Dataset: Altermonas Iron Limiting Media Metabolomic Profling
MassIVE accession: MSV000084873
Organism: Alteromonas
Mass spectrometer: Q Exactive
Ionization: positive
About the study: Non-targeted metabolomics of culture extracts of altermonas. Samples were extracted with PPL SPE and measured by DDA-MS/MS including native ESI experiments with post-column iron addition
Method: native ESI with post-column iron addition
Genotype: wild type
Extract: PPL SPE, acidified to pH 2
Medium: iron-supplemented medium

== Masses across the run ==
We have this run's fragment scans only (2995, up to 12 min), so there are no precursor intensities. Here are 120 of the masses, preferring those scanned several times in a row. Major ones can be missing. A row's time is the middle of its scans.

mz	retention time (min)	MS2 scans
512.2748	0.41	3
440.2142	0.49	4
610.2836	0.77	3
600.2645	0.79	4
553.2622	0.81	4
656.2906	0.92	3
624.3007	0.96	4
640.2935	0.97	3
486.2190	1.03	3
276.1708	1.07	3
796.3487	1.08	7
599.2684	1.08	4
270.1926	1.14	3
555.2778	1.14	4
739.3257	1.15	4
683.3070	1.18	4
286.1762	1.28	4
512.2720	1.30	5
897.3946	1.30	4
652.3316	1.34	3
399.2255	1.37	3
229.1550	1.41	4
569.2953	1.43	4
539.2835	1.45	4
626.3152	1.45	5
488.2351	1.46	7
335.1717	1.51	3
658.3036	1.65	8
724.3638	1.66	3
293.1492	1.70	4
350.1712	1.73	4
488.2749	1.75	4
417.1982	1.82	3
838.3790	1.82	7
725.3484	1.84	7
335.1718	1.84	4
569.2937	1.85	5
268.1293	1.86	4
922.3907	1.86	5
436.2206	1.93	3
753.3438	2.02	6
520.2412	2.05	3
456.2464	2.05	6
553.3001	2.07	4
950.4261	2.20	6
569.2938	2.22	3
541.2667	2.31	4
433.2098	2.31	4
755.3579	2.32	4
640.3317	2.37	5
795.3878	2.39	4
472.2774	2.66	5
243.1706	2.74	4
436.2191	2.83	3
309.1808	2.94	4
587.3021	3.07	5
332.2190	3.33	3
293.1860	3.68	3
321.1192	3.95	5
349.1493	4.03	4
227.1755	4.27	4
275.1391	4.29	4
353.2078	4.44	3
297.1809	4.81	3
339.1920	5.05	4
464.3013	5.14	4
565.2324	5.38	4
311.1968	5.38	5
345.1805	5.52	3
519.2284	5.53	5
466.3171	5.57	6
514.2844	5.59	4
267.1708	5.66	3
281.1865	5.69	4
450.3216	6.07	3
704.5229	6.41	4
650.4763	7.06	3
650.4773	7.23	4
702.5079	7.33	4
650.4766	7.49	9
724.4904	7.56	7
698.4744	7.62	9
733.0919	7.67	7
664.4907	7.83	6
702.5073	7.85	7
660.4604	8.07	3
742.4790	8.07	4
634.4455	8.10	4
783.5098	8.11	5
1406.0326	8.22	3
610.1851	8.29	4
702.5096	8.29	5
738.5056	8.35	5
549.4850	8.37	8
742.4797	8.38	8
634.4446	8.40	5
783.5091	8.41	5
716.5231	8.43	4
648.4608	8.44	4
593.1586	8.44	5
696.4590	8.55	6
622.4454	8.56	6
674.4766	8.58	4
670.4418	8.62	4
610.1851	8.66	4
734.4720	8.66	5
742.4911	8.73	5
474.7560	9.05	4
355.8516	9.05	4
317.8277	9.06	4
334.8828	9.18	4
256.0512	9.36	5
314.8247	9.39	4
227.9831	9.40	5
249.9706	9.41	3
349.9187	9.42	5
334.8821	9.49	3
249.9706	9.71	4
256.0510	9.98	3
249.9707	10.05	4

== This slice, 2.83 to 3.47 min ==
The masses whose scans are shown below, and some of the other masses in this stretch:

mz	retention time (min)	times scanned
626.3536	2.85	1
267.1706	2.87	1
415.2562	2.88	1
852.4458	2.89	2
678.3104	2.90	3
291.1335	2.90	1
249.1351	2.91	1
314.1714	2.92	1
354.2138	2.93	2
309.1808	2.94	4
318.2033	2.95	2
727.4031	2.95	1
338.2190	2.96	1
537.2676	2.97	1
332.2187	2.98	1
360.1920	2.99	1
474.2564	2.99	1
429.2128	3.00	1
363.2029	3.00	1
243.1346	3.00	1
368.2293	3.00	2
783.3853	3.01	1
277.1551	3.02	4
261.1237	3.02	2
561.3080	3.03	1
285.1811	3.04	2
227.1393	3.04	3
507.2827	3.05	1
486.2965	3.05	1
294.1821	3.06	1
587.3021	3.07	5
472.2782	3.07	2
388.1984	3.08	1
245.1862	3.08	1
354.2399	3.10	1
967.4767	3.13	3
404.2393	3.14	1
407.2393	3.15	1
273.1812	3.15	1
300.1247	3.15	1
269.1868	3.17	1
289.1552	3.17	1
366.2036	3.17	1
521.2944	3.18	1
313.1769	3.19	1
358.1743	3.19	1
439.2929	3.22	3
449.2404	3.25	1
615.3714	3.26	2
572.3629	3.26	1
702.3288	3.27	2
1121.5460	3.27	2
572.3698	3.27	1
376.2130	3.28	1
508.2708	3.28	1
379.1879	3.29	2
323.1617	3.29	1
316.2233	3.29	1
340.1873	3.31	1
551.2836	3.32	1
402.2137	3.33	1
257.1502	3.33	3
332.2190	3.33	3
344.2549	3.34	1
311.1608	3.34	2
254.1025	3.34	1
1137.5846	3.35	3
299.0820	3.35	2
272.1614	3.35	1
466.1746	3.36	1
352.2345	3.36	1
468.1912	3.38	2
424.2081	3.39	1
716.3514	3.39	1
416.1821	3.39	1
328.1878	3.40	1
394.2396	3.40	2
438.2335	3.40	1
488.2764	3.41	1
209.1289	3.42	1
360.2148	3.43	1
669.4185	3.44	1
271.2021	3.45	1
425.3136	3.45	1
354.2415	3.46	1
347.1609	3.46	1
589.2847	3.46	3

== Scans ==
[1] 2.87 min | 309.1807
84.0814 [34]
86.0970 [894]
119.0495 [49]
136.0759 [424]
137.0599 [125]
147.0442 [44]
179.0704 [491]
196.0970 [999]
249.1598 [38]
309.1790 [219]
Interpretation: Level 3: related to the [M+H]+ ion of Ile-Tyr, CCC(C)C(N)C(=O)NC(Cc1ccc(O)cc1)C(=O)O, with +CH2 (+14.0157 Da). Formula C16H24N2O4, [M+H]+. Probably one more CH2 (methylated form or homolog); the site is not known. The link is tentative.
Peak formulas, by exact mass:
  309.1790 = C16H25N2O4+ (precursor)
  249.1598 = C14H21N2O2+ loss of C2H4O2
  196.0970 = C10H14NO3+
  179.0704 = C10H11O3+
  147.0442 = C9H7O2+
  137.0599 = C8H9O2+
  136.0759 = C8H10NO+
  119.0495 = C8H7O+
  86.0970 = C5H12N+
  84.0814 = C5H10N+

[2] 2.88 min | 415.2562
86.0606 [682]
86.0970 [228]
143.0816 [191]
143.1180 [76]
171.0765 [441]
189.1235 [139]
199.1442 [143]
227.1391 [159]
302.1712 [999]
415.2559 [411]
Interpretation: C19H35N4O6+; most likely C19H34N4O6 as [M+H]+. No structure assigned. Estimated probability 1.00. Likely class: Carboxylic acids and derivatives.
Peak formulas, by exact mass:
  415.2559 = C19H35N4O6+ (precursor)
  302.1712 = C13H24N3O5+
  227.1391 = C11H19N2O3+
  199.1442 = C10H19N2O2+
  189.1235 = C8H17N2O3+
  171.0765 = C7H11N2O3+
  143.1180 = C7H15N2O+
  143.0816 = C6H11N2O2+
  86.0970 = C5H12N+
  86.0606 = C4H8NO+

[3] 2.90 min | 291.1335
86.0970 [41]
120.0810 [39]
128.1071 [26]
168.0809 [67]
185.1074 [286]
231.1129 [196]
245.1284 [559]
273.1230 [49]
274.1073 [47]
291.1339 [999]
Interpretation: Best ion formula, uncertain: C15H19N2O4+. Estimated probability 0.51.
Peak formulas, by exact mass:
  291.1339 = C15H19N2O4+ (precursor)
  274.1073 = C15H16NO4+ loss of NH3
  273.1230 = C15H17N2O3+ loss of H2O
  245.1284 = C14H17N2O2+ loss of CH2O2
  231.1129 = C13H15N2O2+ loss of C2H4O2
  185.1074 = C12H13N2+
  168.0809 = C12H10N+
  128.1071 = C7H14NO+
  120.0810 = C8H10N+
  86.0970 = C5H12N+

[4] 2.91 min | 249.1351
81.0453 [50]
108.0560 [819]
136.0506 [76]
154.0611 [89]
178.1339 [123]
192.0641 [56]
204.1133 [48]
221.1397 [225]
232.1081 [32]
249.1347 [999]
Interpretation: C12H17N4O2+; most likely C12H16N4O2 as [M+H]+. No structure assigned. Estimated probability 0.99. Likely class: Carboxylic acids and derivatives.
Possible structures for C12H16N4O2 [M+H]+ (probability):
  JBIR-74, CCC(C)C1NC(=O)C(=Cc2cnc[nH]2)NC1=O 34%
  CC(C)CC1NC(=O)C(=Cc2c[nH]cn2)NC1=O (in silico) 7%
  something else 59%
Peak formulas, by exact mass:
  249.1347 = C12H17N4O2+ (precursor)
  204.1133 = C11H14N3O+ loss of CH3NO
  178.1339 = C10H16N3+ loss of C2HNO2
  154.0611 = C6H8N3O2+ loss of C6H9N
  136.0506 = C6H6N3O+
  108.0560 = C5H6N3+
  81.0453 = C4H5N2+

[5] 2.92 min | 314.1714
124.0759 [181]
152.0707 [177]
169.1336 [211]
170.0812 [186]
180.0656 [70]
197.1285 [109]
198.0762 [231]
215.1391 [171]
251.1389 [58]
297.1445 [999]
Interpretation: C14H24N3O5+; most likely C14H23N3O5 as [M+H]+. No structure assigned. Estimated probability 0.86. Likely class: Carboxylic acids and derivatives.
Possible structures for C14H23N3O5 [M+H]+ (probability):
  CC(C)C(NC(=O)C1CCCN1C(=O)CCC(N)=O)C(=O)O (in silico) 16%
  something else 84%
Peak formulas, by exact mass:
  297.1445 = C14H21N2O5+ loss of NH3
  251.1389 = C13H19N2O3+ loss of CH5NO2
  215.1391 = C10H19N2O3+ loss of C4H5NO2
  198.0762 = C9H12NO4+
  197.1285 = C10H17N2O2+
  180.0656 = C9H10NO3+
  170.0812 = C8H12NO3+
  169.1336 = C9H17N2O+
  152.0707 = C8H10NO2+
  124.0759 = C7H10NO+

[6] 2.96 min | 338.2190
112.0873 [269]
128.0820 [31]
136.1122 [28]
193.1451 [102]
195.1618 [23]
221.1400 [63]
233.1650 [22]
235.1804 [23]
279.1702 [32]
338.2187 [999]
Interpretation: C16H28N5O3+; most likely C16H27N5O3 as [M+H]+. No structure assigned. Estimated probability 0.81.
Possible structures for C16H27N5O3 [M+H]+ (probability):
  CC(C)C(NC(=O)C1CCCC(C2=CCN(C(=N)N)C2)N1)C(=O)O (in silico) 10%
  something else 90%
Peak formulas, by exact mass:
  338.2187 = C16H28N5O3+ (precursor)
  279.1702 = C15H23N2O3+ loss of CH5N3
  235.1804 = C14H23N2O+
  233.1650 = C14H21N2O+
  193.1451 = C10H17N4+
  136.1122 = C9H14N+
  128.0820 = C5H10N3O+
  112.0873 = C5H10N3+

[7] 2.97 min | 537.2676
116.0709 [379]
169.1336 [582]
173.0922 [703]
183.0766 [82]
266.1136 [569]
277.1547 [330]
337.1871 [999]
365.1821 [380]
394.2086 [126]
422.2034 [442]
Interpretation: C24H37N6O8+; most likely C24H36N6O8 as [M+H]+. No structure assigned. Estimated probability 0.97. Likely class: Polypeptides.
Possible structures for C24H36N6O8 [M+H]+ (probability):
  CC(C)C(NC(=O)C1CCCN1C(=O)CNC(=O)C1CCC(=O)N1)C(=O)NCC(=O)N1CCCC1C(=O)O (in silico) 15%
  something else 85%
Peak formulas, by exact mass:
  422.2034 = C19H28N5O6+
  394.2086 = C18H28N5O5+
  365.1821 = C17H25N4O5+
  277.1547 = C15H21N2O3+
  266.1136 = C12H16N3O4+
  183.0766 = C8H11N2O3+
  173.0922 = C7H13N2O3+
  169.1336 = C9H17N2O+
  116.0709 = C5H10NO2+

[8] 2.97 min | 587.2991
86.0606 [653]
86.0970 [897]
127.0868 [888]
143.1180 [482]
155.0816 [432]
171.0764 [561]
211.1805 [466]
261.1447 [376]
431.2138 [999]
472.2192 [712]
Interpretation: Fragments with one fitting formula: 171.0764 C7H11N2O3+, 155.0816 C7H11N2O2+, 143.1180 C7H15N2O+, 127.0868 C6H11N2O+, 86.0970 C5H12N+, 86.0606 C4H8NO+. Commonly read as 86.0970 (leucine or isoleucine immonium), though other structures fit.

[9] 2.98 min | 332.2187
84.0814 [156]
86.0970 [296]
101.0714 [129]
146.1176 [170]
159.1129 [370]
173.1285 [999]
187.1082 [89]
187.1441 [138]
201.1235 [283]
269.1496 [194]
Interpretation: C15H30N3O5+; most likely C15H29N3O5 as [M+H]+. No structure assigned. Estimated probability 0.94.
Possible structures for C15H29N3O5 [M+H]+ (probability):
  Thr-Val-Ile, CCC(C)C(NC(=O)C(NC(=O)C(N)C(C)O)C(C)C)C(=O)O 13%
  Thr-Val-Leu, CC(C)CC(NC(=O)C(NC(=O)C(N)C(C)O)C(C)C)C(=O)O 11%
  something else 76%
Peak formulas, by exact mass:
  269.1496 = C13H21N2O4+
  201.1235 = C9H17N2O3+
  187.1441 = C9H19N2O2+
  187.1082 = C8H15N2O3+
  173.1285 = C8H17N2O2+
  159.1129 = C7H15N2O2+
  146.1176 = C7H16NO2+
  101.0714 = C4H9N2O+
  86.0970 = C5H12N+
  84.0814 = C5H10N+

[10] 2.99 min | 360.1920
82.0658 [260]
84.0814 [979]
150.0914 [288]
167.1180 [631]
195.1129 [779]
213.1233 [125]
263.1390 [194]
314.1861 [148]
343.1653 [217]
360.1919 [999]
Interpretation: C19H26N3O4+; most likely C19H25N3O4 as [M+H]+. No structure assigned. Estimated probability 0.87.
Possible structures for C19H25N3O4 [M+H]+ (probability):
  Pro-Pro-Phe, O=C(O)C(Cc1ccccc1)NC(=O)C1CCCN1C(=O)C1CCCN1 21%
  something else 79%
Peak formulas, by exact mass:
  360.1919 = C19H26N3O4+ (precursor)
  343.1653 = C19H23N2O4+ loss of NH3
  314.1861 = C18H24N3O2+ loss of CH2O2
  263.1390 = C14H19N2O3+ loss of C5H7NO
  213.1233 = C10H17N2O3+
  195.1129 = C10H15N2O2+
  167.1180 = C9H15N2O+
  150.0914 = C9H12NO+
  84.0814 = C5H10N+
  82.0658 = C5H8N+

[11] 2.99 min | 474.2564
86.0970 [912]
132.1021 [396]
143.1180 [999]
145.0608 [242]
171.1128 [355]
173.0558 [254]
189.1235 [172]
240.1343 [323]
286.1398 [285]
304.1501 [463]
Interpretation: C20H36N5O8+; most likely C20H35N5O8 as [M+H]+. No structure assigned. Estimated probability 0.99.
Peak formulas, by exact mass:
  304.1501 = C12H22N3O6+
  286.1398 = C12H20N3O5+
  240.1343 = C11H18N3O3+
  189.1235 = C8H17N2O3+
  173.0558 = C6H9N2O4+
  171.1128 = C8H15N2O2+
  145.0608 = C5H9N2O3+
  143.1180 = C7H15N2O+
  132.1021 = C6H14NO2+
  86.0970 = C5H12N+

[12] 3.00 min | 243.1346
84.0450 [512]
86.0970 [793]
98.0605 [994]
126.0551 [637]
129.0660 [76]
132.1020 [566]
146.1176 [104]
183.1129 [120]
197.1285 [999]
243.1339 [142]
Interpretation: Composition C11H19N2O4+; not identified further. Estimated probability 1.00. Likely class: Carboxylic acids and derivatives.
Possible structures for C11H18N2O4 [M+H]+ (probability):
  CC(C)C(NC(=O)C1CCCN1C=O)C(=O)O (in silico) 6%
  CC(C)C(NC=O)C(=O)N1CCCC1C(=O)O 4%
  Pyroglutamylleucine, CC(C)CC(NC(=O)C1CCC(=O)N1)C(=O)O 3%
  something else 87%
Peak formulas, by exact mass:
  243.1339 = C11H19N2O4+ (precursor)
  197.1285 = C10H17N2O2+ loss of CH2O2
  183.1129 = C9H15N2O2+ loss of C2H4O2
  146.1176 = C7H16NO2+ loss of C4H3NO2
  132.1020 = C6H14NO2+
  129.0660 = C5H9N2O2+
  126.0551 = C6H8NO2+
  98.0605 = C5H8NO+
  86.0970 = C5H12N+
  84.0450 = C4H6NO+

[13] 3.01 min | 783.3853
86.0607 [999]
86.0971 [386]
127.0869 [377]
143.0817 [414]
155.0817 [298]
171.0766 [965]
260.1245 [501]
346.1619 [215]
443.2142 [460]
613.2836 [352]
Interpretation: Fragments with one fitting formula: 171.0766 C7H11N2O3+, 155.0817 C7H11N2O2+, 143.0817 C6H11N2O2+, 127.0869 C6H11N2O+, 86.0971 C5H12N+, 86.0607 C4H8NO+. Commonly read as 86.0971 (leucine or isoleucine immonium), though other structures fit.

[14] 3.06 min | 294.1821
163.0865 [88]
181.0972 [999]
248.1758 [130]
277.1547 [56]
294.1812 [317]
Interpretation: Composition C15H24N3O3+; not identified further. Estimated probability 0.98. Likely class: Carboxylic acids and derivatives.
Peak formulas, by exact mass:
  294.1812 = C15H24N3O3+ (precursor)
  277.1547 = C15H21N2O3+ loss of NH3
  248.1758 = C14H22N3O+ loss of CH2O2
  181.0972 = C9H13N2O2+
  163.0865 = C9H11N2O+

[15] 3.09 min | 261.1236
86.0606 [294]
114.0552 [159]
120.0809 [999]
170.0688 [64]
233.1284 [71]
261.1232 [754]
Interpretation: Composition C14H17N2O3+; not identified further. Estimated probability 1.00. Likely class: Carboxylic acids and derivatives.
Peak formulas, by exact mass:
  261.1232 = C14H17N2O3+ (precursor)
  233.1284 = C13H17N2O2+ loss of CO
  120.0809 = C8H10N+
  114.0552 = C5H8NO2+
  86.0606 = C4H8NO+

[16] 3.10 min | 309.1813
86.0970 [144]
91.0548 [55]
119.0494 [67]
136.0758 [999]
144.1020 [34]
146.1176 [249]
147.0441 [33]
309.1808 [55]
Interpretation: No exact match. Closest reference: H-Tyr-Leu-OH, CC(C)CC(NC(=O)C(N)Cc1ccc(O)cc1)C(=O)O ([M+H]+ 295.1652), shifted by +14.0157 (+CH2). Likely C16H24N2O4, observed as [M+H]+. Most simply one more CH2 (methylated form or homolog), position undetermined.
Peak formulas, by exact mass:
  309.1808 = C16H25N2O4+ (precursor)
  147.0441 = C9H7O2+
  146.1176 = C7H16NO2+
  144.1020 = C7H14NO2+
  136.0758 = C8H10NO+
  119.0494 = C8H7O+
  91.0548 = C7H7+
  86.0970 = C5H12N+

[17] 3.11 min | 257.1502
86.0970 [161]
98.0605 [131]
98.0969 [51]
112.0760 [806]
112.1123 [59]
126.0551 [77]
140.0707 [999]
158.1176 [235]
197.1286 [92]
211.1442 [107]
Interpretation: Composition C12H21N2O4+; not identified further. Estimated probability 1.00. Likely class: Carboxylic acids and derivatives.
Peak formulas, by exact mass:
  211.1442 = C11H19N2O2+ loss of CH2O2
  197.1286 = C10H17N2O2+ loss of C2H4O2
  158.1176 = C8H16NO2+ loss of C4H5NO2
  140.0707 = C7H10NO2+
  126.0551 = C6H8NO2+
  112.1123 = C7H14N+
  112.0760 = C6H10NO+
  98.0969 = C6H12N+
  98.0605 = C5H8NO+
  86.0970 = C5H12N+

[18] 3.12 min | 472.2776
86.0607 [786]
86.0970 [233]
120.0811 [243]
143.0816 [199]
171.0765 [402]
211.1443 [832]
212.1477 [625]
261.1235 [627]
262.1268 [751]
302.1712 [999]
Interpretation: C21H38N5O7+; most likely C21H37N5O7 as [M+H]+. No structure assigned. Estimated probability 0.87. Likely class: Carboxylic acids and derivatives. A better scan would help confirm this.
Peak formulas, by exact mass:
  302.1712 = C13H24N3O5+
  211.1443 = C11H19N2O2+
  171.0765 = C7H11N2O3+
  143.0816 = C6H11N2O2+
  120.0811 = C8H10N+
  86.0970 = C5H12N+
  86.0607 = C4H8NO+

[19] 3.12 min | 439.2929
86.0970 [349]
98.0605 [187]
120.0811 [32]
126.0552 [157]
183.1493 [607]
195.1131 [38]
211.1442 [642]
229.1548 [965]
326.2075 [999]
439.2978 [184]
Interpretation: C22H39N4O5+; most likely C22H38N4O5 as [M+H]+. No structure assigned. Estimated probability 0.97. Likely class: Polypeptides.
Possible structures for C22H38N4O5 [M+H]+ (probability):
  CC(C)CC(N)C(=O)N1CCCC1C(=O)N1CCCC1C(=O)NC(CC(C)C)C(=O)O 9%
  CCC(C)C(N)C(=O)N1CCCC1C(=O)N1CCCC1C(=O)NC(CC(C)C)C(=O)O (in silico) 7%
  CCC(C)C(NC(=O)C1CCCN1C(=O)C1CCCN1C(=O)C(N)CC(C)C)C(=O)O (in silico) 4%
  CCC(C)C(N)C(=O)N1CCCC1C(=O)N1CCCC1C(=O)NC(C(=O)O)C(C)CC (in silico) 4%
  something else 76%
Peak formulas, by exact mass:
  326.2075 = C16H28N3O4+
  229.1548 = C11H21N2O3+
  211.1442 = C11H19N2O2+
  183.1493 = C10H19N2O+
  126.0552 = C6H8NO2+
  98.0605 = C5H8NO+
  86.0970 = C5H12N+

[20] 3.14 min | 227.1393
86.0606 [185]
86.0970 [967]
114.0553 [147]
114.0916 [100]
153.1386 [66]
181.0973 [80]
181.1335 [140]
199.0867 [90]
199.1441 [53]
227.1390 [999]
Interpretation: C11H19N2O3+; most likely C11H18N2O3 as [M+H]+. No structure assigned. Estimated probability 0.94. Likely class: Carboxylic acids and derivatives.
Possible structures for C11H18N2O3 [M+H]+ (probability):
  CC(C)CC1NC(=O)C2C(O)CCN2C1=O 27%
  cyclo(L-Leu-L-4-Hyp), CC(C)CC1NC(=O)C2CC(O)CN2C1=O 12%
  cyclo(2-Hydroxy-Pro-Leu), CC(C)CC1NC(=O)C2(O)CCCN2C1=O 9%
  CCC(C)C1NC(=O)C2C(O)CCN2C1=O 6%
  CC(C)CC1N=C(O)C2CCC(O)N2C1=O 6%
  something else 40%
Peak formulas, by exact mass:
  227.1390 = C11H19N2O3+ (precursor)
  199.1441 = C10H19N2O2+ loss of CO
  181.1335 = C10H17N2O+ loss of CH2O2
  181.0973 = C9H13N2O2+ loss of C2H6O
  153.1386 = C9H17N2+ loss of C2H2O3
  114.0916 = C6H12NO+
  114.0553 = C5H8NO2+
  86.0970 = C5H12N+
  86.0606 = C4H8NO+

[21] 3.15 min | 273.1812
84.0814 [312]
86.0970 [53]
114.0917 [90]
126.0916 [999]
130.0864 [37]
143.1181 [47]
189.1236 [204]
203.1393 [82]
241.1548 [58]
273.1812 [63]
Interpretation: C13H25N2O4+; most likely C13H24N2O4 as [M+H]+. No structure assigned. Estimated probability 0.97. Likely class: Carboxylic acids and derivatives.
Possible structures for C13H24N2O4 [M+H]+ (probability):
  CCCCC(=O)NC(CCCCNC(C)=O)C(=O)O (in silico) 15%
  2-acetamido-6-(pentanoylamino)hexanoic acid, CCCCC(=O)NCCCCC(NC(C)=O)C(=O)O 10%
  CC(=O)NCCCCC(NC(=O)CC(C)C)C(=O)O (in silico) 3%
  something else 72%
Peak formulas, by exact mass:
  273.1812 = C13H25N2O4+ (precursor)
  241.1548 = C12H21N2O3+ loss of CH4O
  203.1393 = C9H19N2O3+ loss of C4H6O
  189.1236 = C8H17N2O3+ loss of C5H8O
  143.1181 = C7H15N2O+
  126.0916 = C7H12NO+
  114.0917 = C6H12NO+
  86.0970 = C5H12N+
  84.0814 = C5H10N+

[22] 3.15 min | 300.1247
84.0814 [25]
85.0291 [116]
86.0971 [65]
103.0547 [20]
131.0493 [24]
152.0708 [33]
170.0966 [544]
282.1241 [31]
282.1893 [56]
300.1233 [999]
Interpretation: Composition C17H18NO4+; not identified further. Estimated probability 0.99.
Possible structures for C17H17NO4 [M+H]+ (probability):
  2-(N-phenylanilino)pentanedioic acid, O=C(O)CCC(C(=O)O)N(c1ccccc1)c1ccccc1 10%
  something else 90%
Peak formulas, by exact mass:
  300.1233 = C17H18NO4+ (precursor)
  170.0966 = C12H12N+
  152.0708 = C8H10NO2+
  131.0493 = C9H7O+
  86.0971 = C5H12N+
  85.0291 = C4H5O2+
  84.0814 = C5H10N+

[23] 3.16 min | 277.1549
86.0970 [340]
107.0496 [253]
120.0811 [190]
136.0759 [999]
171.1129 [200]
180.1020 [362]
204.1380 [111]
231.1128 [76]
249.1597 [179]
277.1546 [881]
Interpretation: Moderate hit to Cyclo(Tyr-Leu), CC(C)CC1NC(=O)C(Cc2ccc(O)cc2)NC1=O; C15H20N2O3 as [M+H]+. The formula is firmer than the structure. Compound class: Organic acids and derivatives / Carboxylic acids and derivatives.
Peak formulas, by exact mass:
  277.1546 = C15H21N2O3+ (precursor)
  249.1597 = C14H21N2O2+ loss of CO
  204.1380 = C13H18NO+ loss of C2H3NO2
  171.1129 = C8H15N2O2+
  136.0759 = C8H10NO+
  107.0496 = C7H7O+
  86.0970 = C5H12N+

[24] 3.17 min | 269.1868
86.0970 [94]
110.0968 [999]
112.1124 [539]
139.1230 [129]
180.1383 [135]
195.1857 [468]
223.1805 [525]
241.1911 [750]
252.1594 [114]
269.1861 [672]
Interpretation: Composition C14H25N2O3+; not identified further. Estimated probability 0.98. Likely class: Carboxylic acids and derivatives.
Peak formulas, by exact mass:
  269.1861 = C14H25N2O3+ (precursor)
  252.1594 = C14H22NO3+ loss of NH3
  241.1911 = C13H25N2O2+ loss of CO
  223.1805 = C13H23N2O+ loss of CH2O2
  195.1857 = C12H23N2+ loss of C2H2O3
  180.1383 = C11H18NO+ loss of C3H7NO2
  139.1230 = C8H15N2+
  112.1124 = C7H14N+
  110.0968 = C7H12N+
  86.0970 = C5H12N+

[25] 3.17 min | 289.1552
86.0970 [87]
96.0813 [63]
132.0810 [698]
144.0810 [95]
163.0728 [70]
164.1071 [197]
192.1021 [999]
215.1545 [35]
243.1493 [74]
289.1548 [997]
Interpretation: C16H21N2O3+; most likely C16H20N2O3 as [M+H]+. No structure assigned. Estimated probability 0.82. Likely class: Carboxylic acids and derivatives.
Peak formulas, by exact mass:
  289.1548 = C16H21N2O3+ (precursor)
  243.1493 = C15H19N2O+ loss of CH2O2
  192.1021 = C11H14NO2+ loss of C5H7NO
  164.1071 = C10H14NO+
  144.0810 = C10H10N+
  132.0810 = C9H10N+
  96.0813 = C6H10N+
  86.0970 = C5H12N+

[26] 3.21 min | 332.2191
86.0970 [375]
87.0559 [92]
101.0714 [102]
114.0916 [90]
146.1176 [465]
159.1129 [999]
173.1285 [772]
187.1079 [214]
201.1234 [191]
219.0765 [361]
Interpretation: C15H30N3O5+; most likely C15H29N3O5 as [M+H]+. No structure assigned. Estimated probability 0.96.
Peak formulas, by exact mass:
  201.1234 = C9H17N2O3+
  187.1079 = C8H15N2O3+
  173.1285 = C8H17N2O2+
  159.1129 = C7H15N2O2+
  146.1176 = C7H16NO2+
  114.0916 = C6H12NO+
  101.0714 = C4H9N2O+
  87.0559 = C3H7N2O+
  86.0970 = C5H12N+

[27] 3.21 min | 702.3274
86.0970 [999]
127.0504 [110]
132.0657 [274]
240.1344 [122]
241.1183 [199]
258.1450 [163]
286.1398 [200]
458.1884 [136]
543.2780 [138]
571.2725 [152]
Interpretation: C29H48N7O13+; most likely C29H47N7O13 as [M+H]+. No structure assigned. Estimated probability 0.97. Likely class: Carboxylic acids and derivatives.
Peak formulas, by exact mass:
  571.2725 = C24H39N6O10+
  286.1398 = C12H20N3O5+
  258.1450 = C11H20N3O4+
  241.1183 = C11H17N2O4+
  240.1344 = C11H18N3O3+
  132.0657 = C5H10NO3+
  127.0504 = C5H7N2O2+
  86.0970 = C5H12N+

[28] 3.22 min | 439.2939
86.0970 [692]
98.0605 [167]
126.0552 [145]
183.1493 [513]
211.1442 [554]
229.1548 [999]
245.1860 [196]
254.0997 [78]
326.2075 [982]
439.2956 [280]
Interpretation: C22H39N4O5+; most likely C22H38N4O5 as [M+H]+. No structure assigned. Estimated probability 1.00. Likely class: Polypeptides.
Possible structures for C22H38N4O5 [M+H]+ (probability):
  CC(C)CC(N)C(=O)N1CCCC1C(=O)N1CCCC1C(=O)NC(CC(C)C)C(=O)O 12%
  CCC(C)C(NC(=O)C1CCCN1C(=O)C1CCCN1C(=O)C(N)CC(C)C)C(=O)O (in silico) 7%
  CCC(C)C(N)C(=O)N1CCCC1C(=O)N1CCCC1C(=O)NC(C(=O)O)C(C)CC (in silico) 4%
  something else 77%
Peak formulas, by exact mass:
  439.2956 = C22H39N4O5+ (precursor)
  326.2075 = C16H28N3O4+
  245.1860 = C12H25N2O3+
  229.1548 = C11H21N2O3+
  211.1442 = C11H19N2O2+
  183.1493 = C10H19N2O+
  126.0552 = C6H8NO2+
  98.0605 = C5H8NO+
  86.0970 = C5H12N+

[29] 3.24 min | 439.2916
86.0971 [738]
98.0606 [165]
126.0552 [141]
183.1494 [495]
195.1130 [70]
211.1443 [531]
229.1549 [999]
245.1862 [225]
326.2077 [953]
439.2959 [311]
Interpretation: C22H39N4O5+; most likely C22H38N4O5 as [M+H]+. No structure assigned. Estimated probability 1.00. Likely class: Polypeptides.
Possible structures for C22H38N4O5 [M+H]+ (probability):
  CC(C)CC(N)C(=O)N1CCCC1C(=O)N1CCCC1C(=O)NC(CC(C)C)C(=O)O 12%
  CCC(C)C(NC(=O)C1CCCN1C(=O)C1CCCN1C(=O)C(N)CC(C)C)C(=O)O (in silico) 7%
  CCC(C)C(N)C(=O)N1CCCC1C(=O)N1CCCC1C(=O)NC(C(=O)O)C(C)CC (in silico) 4%
  something else 77%
Peak formulas, by exact mass:
  439.2959 = C22H39N4O5+ (precursor)
  326.2077 = C16H28N3O4+
  245.1862 = C12H25N2O3+
  229.1549 = C11H21N2O3+
  211.1443 = C11H19N2O2+
  195.1130 = C10H15N2O2+
  183.1494 = C10H19N2O+
  126.0552 = C6H8NO2+
  98.0606 = C5H8NO+
  86.0971 = C5H12N+

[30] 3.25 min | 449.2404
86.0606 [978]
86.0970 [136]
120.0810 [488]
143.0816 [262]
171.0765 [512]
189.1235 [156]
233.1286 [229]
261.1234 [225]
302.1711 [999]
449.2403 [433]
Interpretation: C22H33N4O6+; most likely C22H32N4O6 as [M+H]+. No structure assigned. Estimated probability 1.00. Likely class: Carboxylic acids and derivatives.
Peak formulas, by exact mass:
  449.2403 = C22H33N4O6+ (precursor)
  302.1711 = C13H24N3O5+
  261.1234 = C14H17N2O3+
  233.1286 = C13H17N2O2+
  189.1235 = C8H17N2O3+
  171.0765 = C7H11N2O3+
  143.0816 = C6H11N2O2+
  120.0810 = C8H10N+
  86.0970 = C5H12N+
  86.0606 = C4H8NO+

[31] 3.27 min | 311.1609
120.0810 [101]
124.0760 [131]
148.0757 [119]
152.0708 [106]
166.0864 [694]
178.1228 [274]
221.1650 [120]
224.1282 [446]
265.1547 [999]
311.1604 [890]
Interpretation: Composition C15H23N2O5+; not identified further. Estimated probability 0.99. Likely class: Carboxylic acids and derivatives.
Peak formulas, by exact mass:
  311.1604 = C15H23N2O5+ (precursor)
  265.1547 = C14H21N2O3+ loss of CH2O2
  224.1282 = C12H18NO3+ loss of C3H5NO2
  221.1650 = C13H21N2O+ loss of C2H2O4
  178.1228 = C11H16NO+
  166.0864 = C9H12NO2+
  152.0708 = C8H10NO2+
  148.0757 = C9H10NO+
  124.0760 = C7H10NO+
  120.0810 = C8H10N+

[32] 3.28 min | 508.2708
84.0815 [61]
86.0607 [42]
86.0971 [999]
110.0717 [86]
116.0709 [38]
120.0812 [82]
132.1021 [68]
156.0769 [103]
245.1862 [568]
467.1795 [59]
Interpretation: Fragments with one fitting formula: 156.0769 C6H10N3O2+, 132.1021 C6H14NO2+, 120.0812 C8H10N+, 110.0717 C5H8N3+, 86.0971 C5H12N+, 84.0815 C5H10N+. Commonly read as 86.0971 (leucine or isoleucine immonium), though other structures fit.

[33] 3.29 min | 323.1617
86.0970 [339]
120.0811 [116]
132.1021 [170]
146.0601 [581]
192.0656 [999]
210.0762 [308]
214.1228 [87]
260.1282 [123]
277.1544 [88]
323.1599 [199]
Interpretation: C16H23N2O5+; most likely C16H22N2O5 as [M+H]+. No structure assigned. Estimated probability 0.73.
Peak formulas, by exact mass:
  323.1599 = C16H23N2O5+ (precursor)
  277.1544 = C15H21N2O3+ loss of CH2O2
  260.1282 = C15H18NO3+ loss of CH5NO2
  214.1228 = C14H16NO+
  210.0762 = C10H12NO4+
  192.0656 = C10H10NO3+
  146.0601 = C9H8NO+
  132.1021 = C6H14NO2+
  120.0811 = C8H10N+
  86.0970 = C5H12N+

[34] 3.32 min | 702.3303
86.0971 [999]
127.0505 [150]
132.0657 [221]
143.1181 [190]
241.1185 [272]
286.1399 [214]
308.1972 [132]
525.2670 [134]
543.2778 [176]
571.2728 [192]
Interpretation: C29H48N7O13+; most likely C29H47N7O13 as [M+H]+. No structure assigned. Estimated probability 0.95. Likely class: Carboxylic acids and derivatives.
Peak formulas, by exact mass:
  571.2728 = C24H39N6O10+
  308.1972 = C16H26N3O3+
  286.1399 = C12H20N3O5+
  241.1185 = C11H17N2O4+
  143.1181 = C7H15N2O+
  132.0657 = C5H10NO3+
  127.0505 = C5H7N2O2+
  86.0971 = C5H12N+

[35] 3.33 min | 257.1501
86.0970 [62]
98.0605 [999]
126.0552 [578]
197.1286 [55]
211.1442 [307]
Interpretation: C12H21N2O4+; most likely C12H20N2O4 as [M+H]+. No structure assigned. Estimated probability 0.91. Likely class: Carboxylic acids and derivatives.
Possible structures for C12H20N2O4 [M+H]+ (probability):
  CCC(C)C(NC(=O)CN1CCCC1=O)C(=O)O 16%
  CCC(C)C(NC(=O)C1CCCN1C=O)C(=O)O (in silico) 12%
  something else 72%
Peak formulas, by exact mass:
  211.1442 = C11H19N2O2+ loss of CH2O2
  197.1286 = C10H17N2O2+ loss of C2H4O2
  126.0552 = C6H8NO2+
  98.0605 = C5H8NO+
  86.0970 = C5H12N+

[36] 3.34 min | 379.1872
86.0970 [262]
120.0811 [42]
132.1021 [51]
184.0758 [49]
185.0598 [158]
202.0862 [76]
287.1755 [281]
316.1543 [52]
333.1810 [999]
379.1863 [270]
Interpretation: C19H27N2O6+; most likely C19H26N2O6 as [M+H]+. No structure assigned. Estimated probability 0.77.
Peak formulas, by exact mass:
  379.1863 = C19H27N2O6+ (precursor)
  333.1810 = C18H25N2O4+ loss of CH2O2
  316.1543 = C18H22NO4+ loss of CH5NO2
  287.1755 = C17H23N2O2+ loss of C2H4O4
  202.0862 = C12H12NO2+
  185.0598 = C12H9O2+
  184.0758 = C12H10NO+
  132.1021 = C6H14NO2+
  120.0811 = C8H10N+
  86.0970 = C5H12N+

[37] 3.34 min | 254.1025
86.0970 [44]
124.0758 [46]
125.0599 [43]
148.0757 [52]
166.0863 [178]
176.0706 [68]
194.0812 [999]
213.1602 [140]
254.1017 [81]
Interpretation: Best ion formula, uncertain: C12H16NO5+. Estimated probability 0.81.
Peak formulas, by exact mass:
  254.1017 = C12H16NO5+ (precursor)
  194.0812 = C10H12NO3+ loss of C2H4O2
  176.0706 = C10H10NO2+ loss of C2H6O3
  166.0863 = C9H12NO2+ loss of C3H4O3
  148.0757 = C9H10NO+
  125.0599 = C7H9O2+
  124.0758 = C7H10NO+
  86.0970 = C5H12N+

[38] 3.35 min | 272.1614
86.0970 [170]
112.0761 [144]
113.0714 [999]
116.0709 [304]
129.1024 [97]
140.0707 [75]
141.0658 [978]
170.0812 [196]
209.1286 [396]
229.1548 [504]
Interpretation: C12H22N3O4+; most likely C12H21N3O4 as [M+H]+. No structure assigned. Estimated probability 1.00. Likely class: Carboxylic acids and derivatives.
Peak formulas, by exact mass:
  229.1548 = C11H21N2O3+ loss of HNCO
  209.1286 = C11H17N2O2+ loss of CH5NO2
  170.0812 = C8H12NO3+
  141.0658 = C6H9N2O2+
  140.0707 = C7H10NO2+
  129.1024 = C6H13N2O+
  116.0709 = C5H10NO2+
  113.0714 = C5H9N2O+
  112.0761 = C6H10NO+
  86.0970 = C5H12N+

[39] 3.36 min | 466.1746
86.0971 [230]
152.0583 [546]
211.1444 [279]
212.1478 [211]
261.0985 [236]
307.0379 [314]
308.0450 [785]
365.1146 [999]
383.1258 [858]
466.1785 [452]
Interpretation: Fragments with one fitting formula: 86.0971 C5H12N+. Commonly read as 86.0971 (leucine or isoleucine immonium), though other structures fit.

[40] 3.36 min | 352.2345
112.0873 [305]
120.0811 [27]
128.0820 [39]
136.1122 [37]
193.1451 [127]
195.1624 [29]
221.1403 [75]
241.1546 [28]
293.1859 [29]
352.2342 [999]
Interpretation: Composition C17H30N5O3+; not identified further. Estimated probability 0.98. Likely class: Carboxylic acids and derivatives.
Peak formulas, by exact mass:
  352.2342 = C17H30N5O3+ (precursor)
  293.1859 = C16H25N2O3+ loss of CH5N3
  241.1546 = C12H21N2O3+
  193.1451 = C10H17N4+
  136.1122 = C9H14N+
  128.0820 = C5H10N3O+
  120.0811 = C8H10N+
  112.0873 = C5H10N3+

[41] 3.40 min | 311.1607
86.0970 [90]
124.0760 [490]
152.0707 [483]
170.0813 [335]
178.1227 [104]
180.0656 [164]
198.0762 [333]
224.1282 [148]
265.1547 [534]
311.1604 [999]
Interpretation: Composition C15H23N2O5+; not identified further. Estimated probability 0.99. Likely class: Carboxylic acids and derivatives.
Peak formulas, by exact mass:
  311.1604 = C15H23N2O5+ (precursor)
  265.1547 = C14H21N2O3+ loss of CH2O2
  224.1282 = C12H18NO3+ loss of C3H5NO2
  198.0762 = C9H12NO4+
  180.0656 = C9H10NO3+
  178.1227 = C11H16NO+
  170.0813 = C8H12NO3+
  152.0707 = C8H10NO2+
  124.0760 = C7H10NO+
  86.0970 = C5H12N+

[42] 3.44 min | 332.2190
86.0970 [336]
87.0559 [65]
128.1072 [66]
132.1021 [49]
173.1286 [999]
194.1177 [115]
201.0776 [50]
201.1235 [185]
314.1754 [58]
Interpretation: C15H30N3O5+; most likely C15H29N3O5 as [M+H]+. No structure assigned. Estimated probability 0.98. Likely class: Carboxylic acids and derivatives.
Possible structures for C15H29N3O5 [M+H]+ (probability):
  Ser-Ile-Ile, CCC(C)C(NC(=O)C(NC(=O)C(N)CO)C(C)CC)C(=O)O 16%
  Ser-Ile-Leu, CCC(C)C(NC(=O)C(N)CO)C(=O)NC(CC(C)C)C(=O)O 10%
  Ser-Leu-Leu, CC(C)CC(NC(=O)C(CC(C)C)NC(=O)C(N)CO)C(=O)O 4%
  Ser-Leu-Ile, CCC(C)C(NC(=O)C(CC(C)C)NC(=O)C(N)CO)C(=O)O 4%
  something else 66%
Peak formulas, by exact mass:
  201.1235 = C9H17N2O3+
  173.1286 = C8H17N2O2+
  132.1021 = C6H14NO2+
  128.1072 = C7H14NO+
  87.0559 = C3H7N2O+
  86.0970 = C5H12N+

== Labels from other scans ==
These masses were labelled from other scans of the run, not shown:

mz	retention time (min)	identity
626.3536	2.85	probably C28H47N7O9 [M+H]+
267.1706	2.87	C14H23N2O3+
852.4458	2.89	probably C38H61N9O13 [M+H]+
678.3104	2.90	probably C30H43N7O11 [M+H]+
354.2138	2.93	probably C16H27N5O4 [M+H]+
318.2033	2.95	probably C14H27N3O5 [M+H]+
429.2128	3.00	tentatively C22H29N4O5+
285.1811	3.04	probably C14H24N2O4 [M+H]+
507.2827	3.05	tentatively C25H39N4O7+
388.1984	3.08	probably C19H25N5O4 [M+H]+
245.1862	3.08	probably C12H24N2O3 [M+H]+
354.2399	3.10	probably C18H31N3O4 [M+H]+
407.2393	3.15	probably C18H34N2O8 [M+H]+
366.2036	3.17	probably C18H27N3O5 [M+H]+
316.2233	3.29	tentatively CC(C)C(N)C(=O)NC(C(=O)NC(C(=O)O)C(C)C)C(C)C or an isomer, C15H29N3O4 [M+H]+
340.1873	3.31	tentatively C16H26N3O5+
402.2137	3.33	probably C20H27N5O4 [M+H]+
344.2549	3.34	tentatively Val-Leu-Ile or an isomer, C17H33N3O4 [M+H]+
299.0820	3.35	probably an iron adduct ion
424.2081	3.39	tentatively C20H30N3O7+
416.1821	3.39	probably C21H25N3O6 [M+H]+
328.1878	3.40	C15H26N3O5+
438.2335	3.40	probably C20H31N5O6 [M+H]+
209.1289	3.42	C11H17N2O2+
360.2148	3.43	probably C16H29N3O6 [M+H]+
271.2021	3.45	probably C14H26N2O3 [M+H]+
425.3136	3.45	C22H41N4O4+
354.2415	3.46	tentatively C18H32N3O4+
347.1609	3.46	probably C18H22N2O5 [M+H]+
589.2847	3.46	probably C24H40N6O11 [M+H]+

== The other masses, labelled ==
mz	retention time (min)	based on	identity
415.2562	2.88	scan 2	probably C19H34N4O6 [M+H]+
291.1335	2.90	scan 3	tentatively C15H19N2O4+
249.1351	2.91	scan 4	probably C12H16N4O2 [M+H]+
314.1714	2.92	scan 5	probably C14H23N3O5 [M+H]+
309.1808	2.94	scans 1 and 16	probably C16H24N2O4 [M+H]+
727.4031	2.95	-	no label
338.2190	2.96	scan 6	probably C16H27N5O3 [M+H]+
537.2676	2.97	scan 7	probably C24H36N6O8 [M+H]+
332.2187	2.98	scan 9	probably C15H29N3O5 [M+H]+
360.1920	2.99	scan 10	probably C19H25N3O4 [M+H]+
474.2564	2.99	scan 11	probably C20H35N5O8 [M+H]+
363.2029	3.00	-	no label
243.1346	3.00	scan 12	C11H19N2O4+
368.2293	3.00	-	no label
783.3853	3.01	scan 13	no label
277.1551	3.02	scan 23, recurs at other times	tentatively Cyclo(Tyr-Leu) or an isomer, C15H20N2O3 [M+H]+ (perhaps background, or a peak's tail)
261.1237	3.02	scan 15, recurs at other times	C14H17N2O3+ (perhaps background, or a peak's tail)
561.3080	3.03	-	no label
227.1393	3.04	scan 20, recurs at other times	probably C11H18N2O3 [M+H]+ (perhaps background, or a peak's tail)
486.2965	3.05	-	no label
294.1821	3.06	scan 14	C15H24N3O3+
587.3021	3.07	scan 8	no label
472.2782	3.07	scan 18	probably C21H37N5O7 [M+H]+
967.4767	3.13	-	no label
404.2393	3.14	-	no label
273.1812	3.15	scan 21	probably C13H24N2O4 [M+H]+
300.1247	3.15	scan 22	C17H18NO4+
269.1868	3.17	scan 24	C14H25N2O3+
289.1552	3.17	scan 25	probably C16H20N2O3 [M+H]+
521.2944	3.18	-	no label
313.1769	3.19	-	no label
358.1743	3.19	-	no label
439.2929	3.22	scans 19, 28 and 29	probably C22H38N4O5 [M+H]+
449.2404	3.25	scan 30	probably C22H32N4O6 [M+H]+
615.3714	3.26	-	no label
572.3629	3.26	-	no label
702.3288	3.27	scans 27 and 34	probably C29H47N7O13 [M+H]+
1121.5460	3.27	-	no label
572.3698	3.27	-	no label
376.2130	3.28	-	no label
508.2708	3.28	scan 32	no label
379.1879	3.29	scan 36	probably C19H26N2O6 [M+H]+
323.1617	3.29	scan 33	probably C16H22N2O5 [M+H]+
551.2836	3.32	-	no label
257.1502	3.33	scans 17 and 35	probably C12H20N2O4 [M+H]+
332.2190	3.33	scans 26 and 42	probably C15H29N3O5 [M+H]+
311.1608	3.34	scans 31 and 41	C15H23N2O5+
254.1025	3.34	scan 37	tentatively C12H16NO5+
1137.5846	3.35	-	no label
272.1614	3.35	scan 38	probably C12H21N3O4 [M+H]+
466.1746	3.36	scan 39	no label
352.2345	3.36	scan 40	C17H30N5O3+
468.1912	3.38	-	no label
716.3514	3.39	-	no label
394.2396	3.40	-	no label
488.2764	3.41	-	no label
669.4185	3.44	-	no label